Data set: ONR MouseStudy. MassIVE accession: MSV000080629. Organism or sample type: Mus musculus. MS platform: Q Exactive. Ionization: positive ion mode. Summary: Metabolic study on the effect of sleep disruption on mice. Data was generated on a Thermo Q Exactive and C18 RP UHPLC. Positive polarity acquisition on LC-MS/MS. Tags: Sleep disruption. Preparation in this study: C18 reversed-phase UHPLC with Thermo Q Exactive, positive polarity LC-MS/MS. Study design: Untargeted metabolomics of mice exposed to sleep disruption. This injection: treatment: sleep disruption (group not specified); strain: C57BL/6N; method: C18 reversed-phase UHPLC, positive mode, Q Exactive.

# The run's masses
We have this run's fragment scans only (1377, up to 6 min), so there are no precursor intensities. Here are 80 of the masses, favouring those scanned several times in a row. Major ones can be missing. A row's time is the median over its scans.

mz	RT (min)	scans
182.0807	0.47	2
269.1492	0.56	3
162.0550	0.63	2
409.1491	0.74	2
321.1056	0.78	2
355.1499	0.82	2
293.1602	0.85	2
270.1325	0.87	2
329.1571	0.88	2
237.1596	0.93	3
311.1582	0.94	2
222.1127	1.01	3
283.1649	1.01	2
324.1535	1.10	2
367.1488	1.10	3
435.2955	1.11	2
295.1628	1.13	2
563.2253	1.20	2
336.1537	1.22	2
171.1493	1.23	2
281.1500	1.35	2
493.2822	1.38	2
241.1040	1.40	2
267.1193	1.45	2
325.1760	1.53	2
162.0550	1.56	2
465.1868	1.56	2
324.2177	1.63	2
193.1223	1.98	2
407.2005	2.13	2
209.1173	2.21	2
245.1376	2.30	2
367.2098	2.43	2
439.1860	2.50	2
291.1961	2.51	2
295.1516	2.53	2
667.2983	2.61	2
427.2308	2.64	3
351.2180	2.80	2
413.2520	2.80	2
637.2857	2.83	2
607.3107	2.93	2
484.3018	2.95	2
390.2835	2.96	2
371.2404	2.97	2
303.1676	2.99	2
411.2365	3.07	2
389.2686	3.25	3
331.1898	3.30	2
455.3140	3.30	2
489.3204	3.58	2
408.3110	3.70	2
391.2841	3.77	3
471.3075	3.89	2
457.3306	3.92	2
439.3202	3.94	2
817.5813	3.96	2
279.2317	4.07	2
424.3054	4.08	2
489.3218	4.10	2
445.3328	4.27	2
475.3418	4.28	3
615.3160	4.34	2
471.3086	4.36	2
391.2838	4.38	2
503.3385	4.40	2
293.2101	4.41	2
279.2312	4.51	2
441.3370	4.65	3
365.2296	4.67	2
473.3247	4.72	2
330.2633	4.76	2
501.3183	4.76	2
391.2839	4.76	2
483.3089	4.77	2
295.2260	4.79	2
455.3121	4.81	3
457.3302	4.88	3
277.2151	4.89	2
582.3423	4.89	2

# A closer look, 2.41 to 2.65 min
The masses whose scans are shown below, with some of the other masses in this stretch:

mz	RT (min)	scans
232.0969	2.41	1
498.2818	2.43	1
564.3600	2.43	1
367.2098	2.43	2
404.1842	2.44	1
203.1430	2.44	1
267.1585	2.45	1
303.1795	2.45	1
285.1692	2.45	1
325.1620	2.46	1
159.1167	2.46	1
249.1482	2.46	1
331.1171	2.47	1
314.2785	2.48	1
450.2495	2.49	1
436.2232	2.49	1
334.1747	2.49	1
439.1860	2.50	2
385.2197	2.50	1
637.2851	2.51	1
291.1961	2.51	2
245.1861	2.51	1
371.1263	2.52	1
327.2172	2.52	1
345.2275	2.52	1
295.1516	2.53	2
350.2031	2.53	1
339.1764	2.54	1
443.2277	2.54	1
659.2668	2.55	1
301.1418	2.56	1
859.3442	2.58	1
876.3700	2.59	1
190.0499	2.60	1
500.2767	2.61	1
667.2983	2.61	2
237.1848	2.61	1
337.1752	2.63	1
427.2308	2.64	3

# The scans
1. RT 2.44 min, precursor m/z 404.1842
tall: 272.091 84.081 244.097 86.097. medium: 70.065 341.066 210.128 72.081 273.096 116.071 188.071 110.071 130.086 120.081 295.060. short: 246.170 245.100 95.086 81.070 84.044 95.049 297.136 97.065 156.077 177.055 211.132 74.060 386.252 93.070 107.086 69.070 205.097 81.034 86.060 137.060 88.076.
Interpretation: Fragments with one fitting formula: 120.081 C8H10N+, 116.071 C5H10NO2+, 107.086 C8H11+, 95.086 C7H11+, 93.070 C7H9+, 86.097 C5H12N+, 84.081 C5H10N+, 84.044 C4H6NO+, 81.070 C6H9+, 74.060 C3H8NO+, 72.081 C4H10N+, 70.065 C4H8N+, 69.070 C5H9+.

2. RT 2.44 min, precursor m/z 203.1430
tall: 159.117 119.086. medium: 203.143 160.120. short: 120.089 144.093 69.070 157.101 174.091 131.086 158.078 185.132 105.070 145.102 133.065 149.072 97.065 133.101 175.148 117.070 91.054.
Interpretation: Ion formula C14H19O+; adduct and structure open.
Annotated peaks:
m/z 203.143 C14H19O+ precursor
m/z 159.117 C12H15+ loss of C2H4O
m/z 119.086 C9H11+ loss of C5H8O

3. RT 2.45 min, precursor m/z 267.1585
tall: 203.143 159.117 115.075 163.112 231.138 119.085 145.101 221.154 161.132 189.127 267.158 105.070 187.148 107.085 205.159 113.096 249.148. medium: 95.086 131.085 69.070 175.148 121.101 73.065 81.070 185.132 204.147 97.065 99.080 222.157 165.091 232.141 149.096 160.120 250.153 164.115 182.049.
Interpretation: Ion formula C15H23O4+; adduct and structure open.
Annotated peaks:
m/z 267.158 C15H23O4+ precursor
m/z 249.148 C15H21O3+ loss of H2O
m/z 231.138 C15H19O2+ loss of 2 H2O
m/z 221.154 C14H21O2+ loss of CH2O2
m/z 205.159 C14H21O+ loss of CH2O3
m/z 203.143 C14H19O+ loss of CH2O2 + H2O
m/z 189.127 C13H17O+ loss of C2H6O3
m/z 187.148 C14H19+ loss of CH4O4
m/z 185.132 C14H17+
m/z 175.148 C13H19+ loss of C2H4O4
m/z 165.091 C10H13O2+ loss of C5H10O2
m/z 163.112 C11H15O+ loss of C4H8O3
m/z 161.132 C12H17+ loss of C3H6O4
m/z 159.117 C12H15+ loss of C3H8O4
m/z 149.096 C10H13O+ loss of C5H10O3
m/z 145.101 C11H13+ loss of C4H10O4
m/z 131.085 C10H11+ loss of C5H12O4
m/z 119.085 C9H11+ loss of C6H12O4
m/z 115.075 C6H11O2+ loss of C9H12O2
m/z 113.096 C7H13O+ loss of C8H10O3
m/z 107.085 C8H11+ loss of C7H12O4
m/z 105.070 C8H9+ loss of C7H14O4
m/z 99.080 C6H11O+ loss of C9H12O3
m/z 97.065 C6H9O+ loss of C9H14O3
m/z 95.086 C7H11+ loss of C8H12O4
m/z 81.070 C6H9+ loss of C9H14O4
m/z 73.065 C4H9O+ loss of C11H14O3
m/z 69.070 C5H9+ loss of C10H14O4

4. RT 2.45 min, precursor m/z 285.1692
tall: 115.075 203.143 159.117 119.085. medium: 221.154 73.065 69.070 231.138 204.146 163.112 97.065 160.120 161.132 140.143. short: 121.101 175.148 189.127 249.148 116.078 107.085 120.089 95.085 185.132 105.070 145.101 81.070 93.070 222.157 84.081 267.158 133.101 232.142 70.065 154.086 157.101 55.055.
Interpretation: Ion formula C15H25O5+; adduct and structure open.
Annotated peaks:
m/z 249.148 C15H21O3+ loss of 2 H2O
m/z 231.138 C15H19O2+ loss of 3 H2O
m/z 221.154 C14H21O2+ loss of CH2O2 + H2O
m/z 203.143 C14H19O+
m/z 189.127 C13H17O+
m/z 185.132 C14H17+
m/z 175.148 C13H19+ loss of C2H6O5
m/z 163.112 C11H15O+ loss of C4H10O4
m/z 161.132 C12H17+ loss of C3H8O5
m/z 159.117 C12H15+
m/z 145.101 C11H13+
m/z 119.085 C9H11+ loss of C6H14O5
m/z 115.075 C6H11O2+ loss of C9H14O3
m/z 107.085 C8H11+ loss of C7H14O5
m/z 105.070 C8H9+ loss of C7H16O5
m/z 97.065 C6H9O+ loss of C9H16O4
m/z 95.085 C7H11+ loss of C8H14O5
m/z 81.070 C6H9+
m/z 73.065 C4H9O+
m/z 69.070 C5H9+

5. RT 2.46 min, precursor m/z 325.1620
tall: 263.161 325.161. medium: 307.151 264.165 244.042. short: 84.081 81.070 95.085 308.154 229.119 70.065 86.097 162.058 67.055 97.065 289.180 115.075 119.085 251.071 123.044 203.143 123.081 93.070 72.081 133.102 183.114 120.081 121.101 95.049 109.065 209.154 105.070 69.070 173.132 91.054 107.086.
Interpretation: Ion C15H26NaO6+, likely [M+Na]+ of C15H26O6; structure open.
Annotated peaks:
m/z 325.161 C15H26NaO6+ precursor
m/z 307.151 C15H24NaO5+ loss of H2O
m/z 263.161 C14H24NaO3+ loss of CH2O3
m/z 95.085 C7H11+
m/z 81.070 C6H9+

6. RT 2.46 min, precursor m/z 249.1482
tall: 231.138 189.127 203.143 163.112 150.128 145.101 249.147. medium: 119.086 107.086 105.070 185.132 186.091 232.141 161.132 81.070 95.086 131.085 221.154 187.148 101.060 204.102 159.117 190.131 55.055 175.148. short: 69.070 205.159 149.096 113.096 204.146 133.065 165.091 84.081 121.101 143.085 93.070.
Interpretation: Ion formula C15H21O3+; adduct and structure open.
Annotated peaks:
m/z 249.147 C15H21O3+ precursor
m/z 231.138 C15H19O2+ loss of H2O
m/z 221.154 C14H21O2+ loss of CO
m/z 205.159 C14H21O+ loss of CO2
m/z 203.143 C14H19O+ loss of CH2O2
m/z 189.127 C13H17O+ loss of C2H4O2
m/z 187.148 C14H19+ loss of CH2O3
m/z 185.132 C14H17+ loss of CH2O2 + H2O
m/z 175.148 C13H19+ loss of C2H2O3
m/z 165.091 C10H13O2+ loss of C5H8O
m/z 163.112 C11H15O+ loss of C4H6O2
m/z 161.132 C12H17+ loss of C3H4O3
m/z 159.117 C12H15+ loss of C3H6O3
m/z 149.096 C10H13O+ loss of C5H8O2
m/z 145.101 C11H13+ loss of C4H8O3
m/z 143.085 C11H11+ loss of C4H10O3
m/z 133.065 C9H9O+ loss of C6H12O2
m/z 131.085 C10H11+ loss of C5H10O3
m/z 119.086 C9H11+ loss of C6H10O3
m/z 113.096 C7H13O+ loss of C8H8O2
m/z 107.086 C8H11+ loss of C7H10O3
m/z 105.070 C8H9+ loss of C7H12O3
m/z 101.060 C5H9O2+ loss of C10H12O
m/z 95.086 C7H11+ loss of C8H10O3
m/z 93.070 C7H9+ loss of C8H12O3
m/z 81.070 C6H9+ loss of C9H12O3
m/z 69.070 C5H9+ loss of C10H12O3
m/z 55.055 C4H7+ loss of C11H14O3

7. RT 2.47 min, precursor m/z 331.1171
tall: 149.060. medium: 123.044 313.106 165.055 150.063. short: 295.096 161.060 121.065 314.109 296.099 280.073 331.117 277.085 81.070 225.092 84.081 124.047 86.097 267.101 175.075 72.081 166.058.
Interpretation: Ion C18H19O6+, likely [M+H]+ of C18H18O6; structure open.
Annotated peaks:
m/z 331.117 C18H19O6+ precursor
m/z 313.106 C18H17O5+ loss of H2O
m/z 295.096 C18H15O4+ loss of 2 H2O
m/z 165.055 C9H9O3+ loss of C9H10O3
m/z 161.060 C10H9O2+ loss of C8H10O4
m/z 149.060 C9H9O2+ loss of C9H10O4
m/z 123.044 C7H7O2+
Candidates for C18H18O6 [M+H]+, with the chance of each:
3,4-bis[(3,4-dihydroxyphenyl)methyl]oxolan-2-one, O=C1OCC(Cc2ccc(O)c(O)c2)C1Cc1ccc(O)c(O)c1, p=0.13
O=C1OCC(Cc2cc(O)cc(O)c2)C1Cc1cc(O)cc(O)c1 (in silico), p=0.06
other, p=0.81

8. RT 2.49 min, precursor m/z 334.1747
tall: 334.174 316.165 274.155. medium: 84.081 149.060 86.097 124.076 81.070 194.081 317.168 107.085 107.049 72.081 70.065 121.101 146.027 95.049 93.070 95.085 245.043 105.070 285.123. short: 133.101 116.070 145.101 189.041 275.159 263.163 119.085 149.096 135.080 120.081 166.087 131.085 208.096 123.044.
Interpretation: Ion C17H24N3O4+, likely [M+H]+ of C17H23N3O4; structure open. A better scan would help confirm this.
Annotated peaks:
m/z 334.174 C17H24N3O4+ precursor
m/z 316.165 C17H22N3O3+ loss of H2O
m/z 285.123 C16H17N2O3+
m/z 274.155 C15H20N3O2+ loss of C2H4O2
m/z 263.163 C16H23O3+ loss of CHN3O
m/z 208.096 C11H14NO3+ loss of C6H10N2O
m/z 194.081 C10H12NO3+ loss of C7H12N2O
m/z 166.087 C9H12NO2+ loss of C8H12N2O2
m/z 149.096 C10H13O+ loss of C7H11N3O3
m/z 149.060 C9H9O2+ loss of C8H15N3O2
m/z 145.101 C11H13+ loss of C6H11N3O4
m/z 135.080 C9H11O+ loss of C8H13N3O3
m/z 131.085 C10H11+
m/z 124.076 C7H10NO+
m/z 123.044 C7H7O2+
m/z 120.081 C8H10N+
m/z 119.085 C9H11+
m/z 116.070 C5H10NO2+
m/z 107.085 C8H11+
m/z 107.049 C7H7O+
m/z 105.070 C8H9+
m/z 95.085 C7H11+
m/z 95.049 C6H7O+
m/z 93.070 C7H9+
m/z 86.097 C5H12N+
m/z 84.081 C5H10N+
m/z 81.070 C6H9+
m/z 72.081 C4H10N+
m/z 70.065 C4H8N+

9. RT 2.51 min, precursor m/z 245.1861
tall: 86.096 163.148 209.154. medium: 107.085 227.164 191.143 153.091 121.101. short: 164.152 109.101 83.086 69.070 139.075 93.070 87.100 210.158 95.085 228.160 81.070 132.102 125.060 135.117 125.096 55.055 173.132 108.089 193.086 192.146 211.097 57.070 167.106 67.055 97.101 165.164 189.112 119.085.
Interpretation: Tentatively Leucylleucine, CC(C)CC(N)C(=O)NC(CC(C)C)C(=O)O or a related isomer (C12H24N2O3, [M+H]+).
Annotated peaks:
m/z 228.160 C12H22NO3+ loss of NH3
m/z 153.091 C9H13O2+
m/z 109.101 C8H13+ loss of C4H12N2O3
m/z 107.085 C8H11+
m/z 95.085 C7H11+ loss of C5H14N2O3
m/z 93.070 C7H9+
m/z 86.096 C5H12N+ loss of C7H13NO3
m/z 83.086 C6H11+ loss of C6H14N2O3
m/z 81.070 C6H9+ loss of C6H16N2O3
m/z 69.070 C5H9+ loss of C7H16N2O3
Candidates for C12H24N2O3 [M+H]+, with the chance of each:
Leucylleucine, CC(C)CC(N)C(=O)NC(CC(C)C)C(=O)O, p=0.07
H-Leu-Ile-OH, CCC(C)C(NC(=O)C(N)CC(C)C)C(=O)O, p=0.05
Isoleucylisoleucine, CCC(C)C(N)C(=O)NC(C(=O)O)C(C)CC, p=0.04
other, p=0.84

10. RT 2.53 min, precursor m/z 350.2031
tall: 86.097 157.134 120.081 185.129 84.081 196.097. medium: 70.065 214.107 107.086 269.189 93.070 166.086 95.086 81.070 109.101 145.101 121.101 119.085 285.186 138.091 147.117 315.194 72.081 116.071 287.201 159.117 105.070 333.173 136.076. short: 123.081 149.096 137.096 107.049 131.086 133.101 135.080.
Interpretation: Ion formula probably C16H29N3NaO4+. This spectrum alone may not be enough to confirm it.
Annotated peaks:
m/z 214.107 C10H16NO4+ loss of C6H13N2Na
m/z 196.097 C10H14NO3+ loss of C6H15N2NaO
m/z 185.129 C9H17N2O2+ loss of C7H12NNaO2
m/z 166.086 C9H12NO2+ loss of C7H17N2NaO2
m/z 159.117 C12H15+
m/z 157.134 C8H17N2O+ loss of C8H12NNaO3
m/z 149.096 C10H13O+
m/z 147.117 C11H15+
m/z 145.101 C11H13+
m/z 138.091 C8H12NO+
m/z 137.096 C9H13O+
m/z 136.076 C8H10NO+
m/z 135.080 C9H11O+
m/z 131.086 C10H11+
m/z 123.081 C8H11O+
m/z 120.081 C8H10N+
m/z 119.085 C9H11+
m/z 116.071 C5H10NO2+
m/z 109.101 C8H13+
m/z 107.086 C8H11+
m/z 107.049 C7H7O+
m/z 105.070 C8H9+
m/z 95.086 C7H11+
m/z 93.070 C7H9+
m/z 86.097 C5H12N+
m/z 84.081 C5H10N+
m/z 81.070 C6H9+
m/z 72.081 C4H10N+
m/z 70.065 C4H8N+

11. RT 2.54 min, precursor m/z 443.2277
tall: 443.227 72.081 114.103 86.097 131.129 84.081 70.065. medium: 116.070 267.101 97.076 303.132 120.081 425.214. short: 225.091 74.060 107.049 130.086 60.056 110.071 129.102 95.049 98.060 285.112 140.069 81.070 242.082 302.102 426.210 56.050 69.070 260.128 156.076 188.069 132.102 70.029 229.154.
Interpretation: Ion C23H31N4O5+, likely [M+H]+ of C23H30N4O5; structure open.
Annotated peaks:
m/z 443.227 C23H31N4O5+ precursor
m/z 303.132 C16H19N2O4+ loss of C7H12N2O
m/z 302.102 C16H16NO5+ loss of C7H15N3
m/z 285.112 C17H17O4+ loss of C6H14N4O
m/z 267.101 C17H15O3+ loss of C6H16N4O2
m/z 260.128 C15H18NO3+ loss of C8H13N3O2
m/z 242.082 C14H12NO3+
m/z 229.154 C11H21N2O3+
m/z 225.091 C15H13O2+
m/z 156.076 C6H10N3O2+
m/z 132.102 C6H14NO2+
m/z 131.129 C5H15N4+
m/z 130.086 C6H12NO2+
m/z 129.102 C6H13N2O+
m/z 120.081 C8H10N+
m/z 116.070 C5H10NO2+
m/z 114.103 C5H12N3+
m/z 110.071 C5H8N3+
m/z 107.049 C7H7O+
m/z 98.060 C5H8NO+
m/z 97.076 C5H9N2+
m/z 95.049 C6H7O+
m/z 86.097 C5H12N+
m/z 84.081 C5H10N+
m/z 81.070 C6H9+
m/z 74.060 C3H8NO+
m/z 72.081 C4H10N+
m/z 70.065 C4H8N+
m/z 70.029 C3H4NO+
m/z 69.070 C5H9+
m/z 56.050 C3H6N+

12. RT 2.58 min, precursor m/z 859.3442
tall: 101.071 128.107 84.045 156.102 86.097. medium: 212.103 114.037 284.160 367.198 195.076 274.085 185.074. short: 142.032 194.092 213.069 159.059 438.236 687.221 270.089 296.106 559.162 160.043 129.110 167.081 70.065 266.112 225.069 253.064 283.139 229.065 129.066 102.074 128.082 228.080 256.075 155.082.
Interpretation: Fragments with one fitting formula: 101.071 C4H9N2O+, 86.097 C5H12N+, 84.045 C4H6NO+.

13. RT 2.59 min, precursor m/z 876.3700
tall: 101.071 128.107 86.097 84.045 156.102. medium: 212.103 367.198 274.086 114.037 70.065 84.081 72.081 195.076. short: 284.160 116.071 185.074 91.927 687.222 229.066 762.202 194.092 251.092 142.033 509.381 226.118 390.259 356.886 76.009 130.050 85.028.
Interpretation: Fragments with one fitting formula: 116.071 C5H10NO2+, 101.071 C4H9N2O+, 86.097 C5H12N+, 84.081 C5H10N+, 84.045 C4H6NO+, 72.081 C4H10N+, 70.065 C4H8N+.

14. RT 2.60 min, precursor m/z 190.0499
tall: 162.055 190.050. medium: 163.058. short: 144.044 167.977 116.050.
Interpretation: Ion C10H8NO3+, likely [M+H]+ of C10H7NO3; structure open.
Annotated peaks:
m/z 190.050 C10H8NO3+ precursor
m/z 162.055 C9H8NO2+ loss of CO
Candidates for C10H7NO3 [M+H]+, with the chance of each:
Kynurenic acid, O=C(O)c1cc(=O)c2ccccc2[nH]1, p=0.41
8-hydroxy-2-quinolinecarboxylic acid, O=C(O)c1ccc2cccc(O)c2n1, p=0.07
other, p=0.52

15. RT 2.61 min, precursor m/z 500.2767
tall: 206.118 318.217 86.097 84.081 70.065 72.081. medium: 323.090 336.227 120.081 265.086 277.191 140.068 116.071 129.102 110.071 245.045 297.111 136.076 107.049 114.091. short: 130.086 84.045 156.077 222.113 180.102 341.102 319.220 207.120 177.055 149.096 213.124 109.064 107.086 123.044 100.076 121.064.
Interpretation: Ion formula probably C27H38N3O6+.
Annotated peaks:
m/z 341.102 C19H17O6+ loss of C8H21N3
m/z 336.227 C18H30N3O3+ loss of C9H8O3
m/z 318.217 C18H28N3O2+ loss of C9H10O4
m/z 297.111 C18H17O4+
m/z 277.191 C16H25N2O2+
m/z 265.086 C17H13O3+
m/z 245.045 C13H9O5+
m/z 222.113 C12H16NO3+
m/z 213.124 C10H17N2O3+
m/z 206.118 C12H16NO2+
m/z 180.102 C10H14NO2+
m/z 177.055 C10H9O3+
m/z 156.077 C6H10N3O2+
m/z 149.096 C10H13O+
m/z 136.076 C8H10NO+
m/z 130.086 C6H12NO2+
m/z 129.102 C6H13N2O+
m/z 123.044 C7H7O2+
m/z 120.081 C8H10N+
m/z 116.071 C5H10NO2+
m/z 114.091 C6H12NO+
m/z 110.071 C5H8N3+
m/z 109.064 C7H9O+
m/z 107.086 C8H11+
m/z 107.049 C7H7O+
m/z 86.097 C5H12N+
m/z 84.081 C5H10N+
m/z 84.045 C4H6NO+
m/z 72.081 C4H10N+
m/z 70.065 C4H8N+
Candidates for C27H37N3O6 [M+H]+, with the chance of each:
CC(=O)NCCCCN(CCCNC(=O)CCc1ccc(O)cc1)C(=O)CCc1ccc(O)c(O)c1 (in silico), p=0.12
other, p=0.88

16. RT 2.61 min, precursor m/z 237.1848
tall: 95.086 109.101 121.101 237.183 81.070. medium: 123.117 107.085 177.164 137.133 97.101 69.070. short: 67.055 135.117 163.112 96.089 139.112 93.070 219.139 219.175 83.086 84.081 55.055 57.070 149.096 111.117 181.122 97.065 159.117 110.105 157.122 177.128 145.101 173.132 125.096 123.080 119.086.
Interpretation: Ion formula C15H25O2+; adduct and structure open.
Annotated peaks:
m/z 237.183 C15H25O2+ precursor
m/z 219.175 C15H23O+ loss of H2O
m/z 181.122 C11H17O2+ loss of C4H8
m/z 177.164 C13H21+ loss of C2H4O2
m/z 177.128 C12H17O+ loss of C3H8O
m/z 173.132 C13H17+
m/z 163.112 C11H15O+ loss of C4H10O
m/z 159.117 C12H15+
m/z 157.122 C9H17O2+ loss of C6H8
m/z 149.096 C10H13O+ loss of C5H12O
m/z 139.112 C9H15O+ loss of C6H10O
m/z 137.133 C10H17+ loss of C5H8O2
m/z 135.117 C10H15+ loss of C5H10O2
m/z 123.117 C9H15+ loss of C6H10O2
m/z 111.117 C8H15+ loss of C7H10O2
m/z 109.101 C8H13+ loss of C7H12O2
m/z 107.085 C8H11+ loss of C7H14O2
m/z 97.101 C7H13+ loss of C8H12O2
m/z 97.065 C6H9O+ loss of C9H16O
m/z 95.086 C7H11+ loss of C8H14O2
m/z 93.070 C7H9+ loss of C8H16O2
m/z 83.086 C6H11+ loss of C9H14O2
m/z 81.070 C6H9+ loss of C9H16O2
m/z 69.070 C5H9+ loss of C10H16O2
m/z 67.055 C5H7+ loss of C10H18O2
m/z 57.070 C4H9+ loss of C11H16O2
m/z 55.055 C4H7+ loss of C11H18O2

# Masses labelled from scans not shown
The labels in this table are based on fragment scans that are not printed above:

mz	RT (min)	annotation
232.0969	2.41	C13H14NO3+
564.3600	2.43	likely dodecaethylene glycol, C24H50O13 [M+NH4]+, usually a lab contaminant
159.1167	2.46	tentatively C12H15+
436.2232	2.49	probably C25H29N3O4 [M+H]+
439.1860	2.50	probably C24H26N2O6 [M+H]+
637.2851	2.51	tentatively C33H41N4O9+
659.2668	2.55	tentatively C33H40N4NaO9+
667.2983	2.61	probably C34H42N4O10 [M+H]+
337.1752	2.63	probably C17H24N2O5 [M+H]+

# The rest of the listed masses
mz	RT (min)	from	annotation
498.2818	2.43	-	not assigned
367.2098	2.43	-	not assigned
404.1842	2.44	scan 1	not assigned
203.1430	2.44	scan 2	C14H19O+
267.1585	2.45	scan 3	C15H23O4+
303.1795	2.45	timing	probably [M+H]+ of the molecule that gives 325.1620 (C15H26O6)
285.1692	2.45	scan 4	C15H25O5+
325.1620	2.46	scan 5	probably C15H26O6 [M+Na]+
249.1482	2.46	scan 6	C15H21O3+
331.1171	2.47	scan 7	probably C18H18O6 [M+H]+
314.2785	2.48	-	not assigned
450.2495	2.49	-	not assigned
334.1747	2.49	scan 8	probably C17H23N3O4 [M+H]+
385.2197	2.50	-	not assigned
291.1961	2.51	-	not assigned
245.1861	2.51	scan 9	tentatively Leucylleucine or an isomer, C12H24N2O3 [M+H]+
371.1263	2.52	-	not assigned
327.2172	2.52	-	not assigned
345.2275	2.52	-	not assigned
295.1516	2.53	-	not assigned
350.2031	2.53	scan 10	tentatively C16H29N3NaO4+
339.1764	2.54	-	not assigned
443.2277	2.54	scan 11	probably C23H30N4O5 [M+H]+
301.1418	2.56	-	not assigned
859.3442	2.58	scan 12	not assigned
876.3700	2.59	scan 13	not assigned
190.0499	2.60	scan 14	probably C10H7NO3 [M+H]+
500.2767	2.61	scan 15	tentatively C27H38N3O6+
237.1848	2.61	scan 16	C15H25O2+
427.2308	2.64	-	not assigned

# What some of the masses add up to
- At 2.46 min, 2 masses probably come from one molecule, C15H26O6: 325.1620 [M+Na]+ and 303.1795 [M+H]+.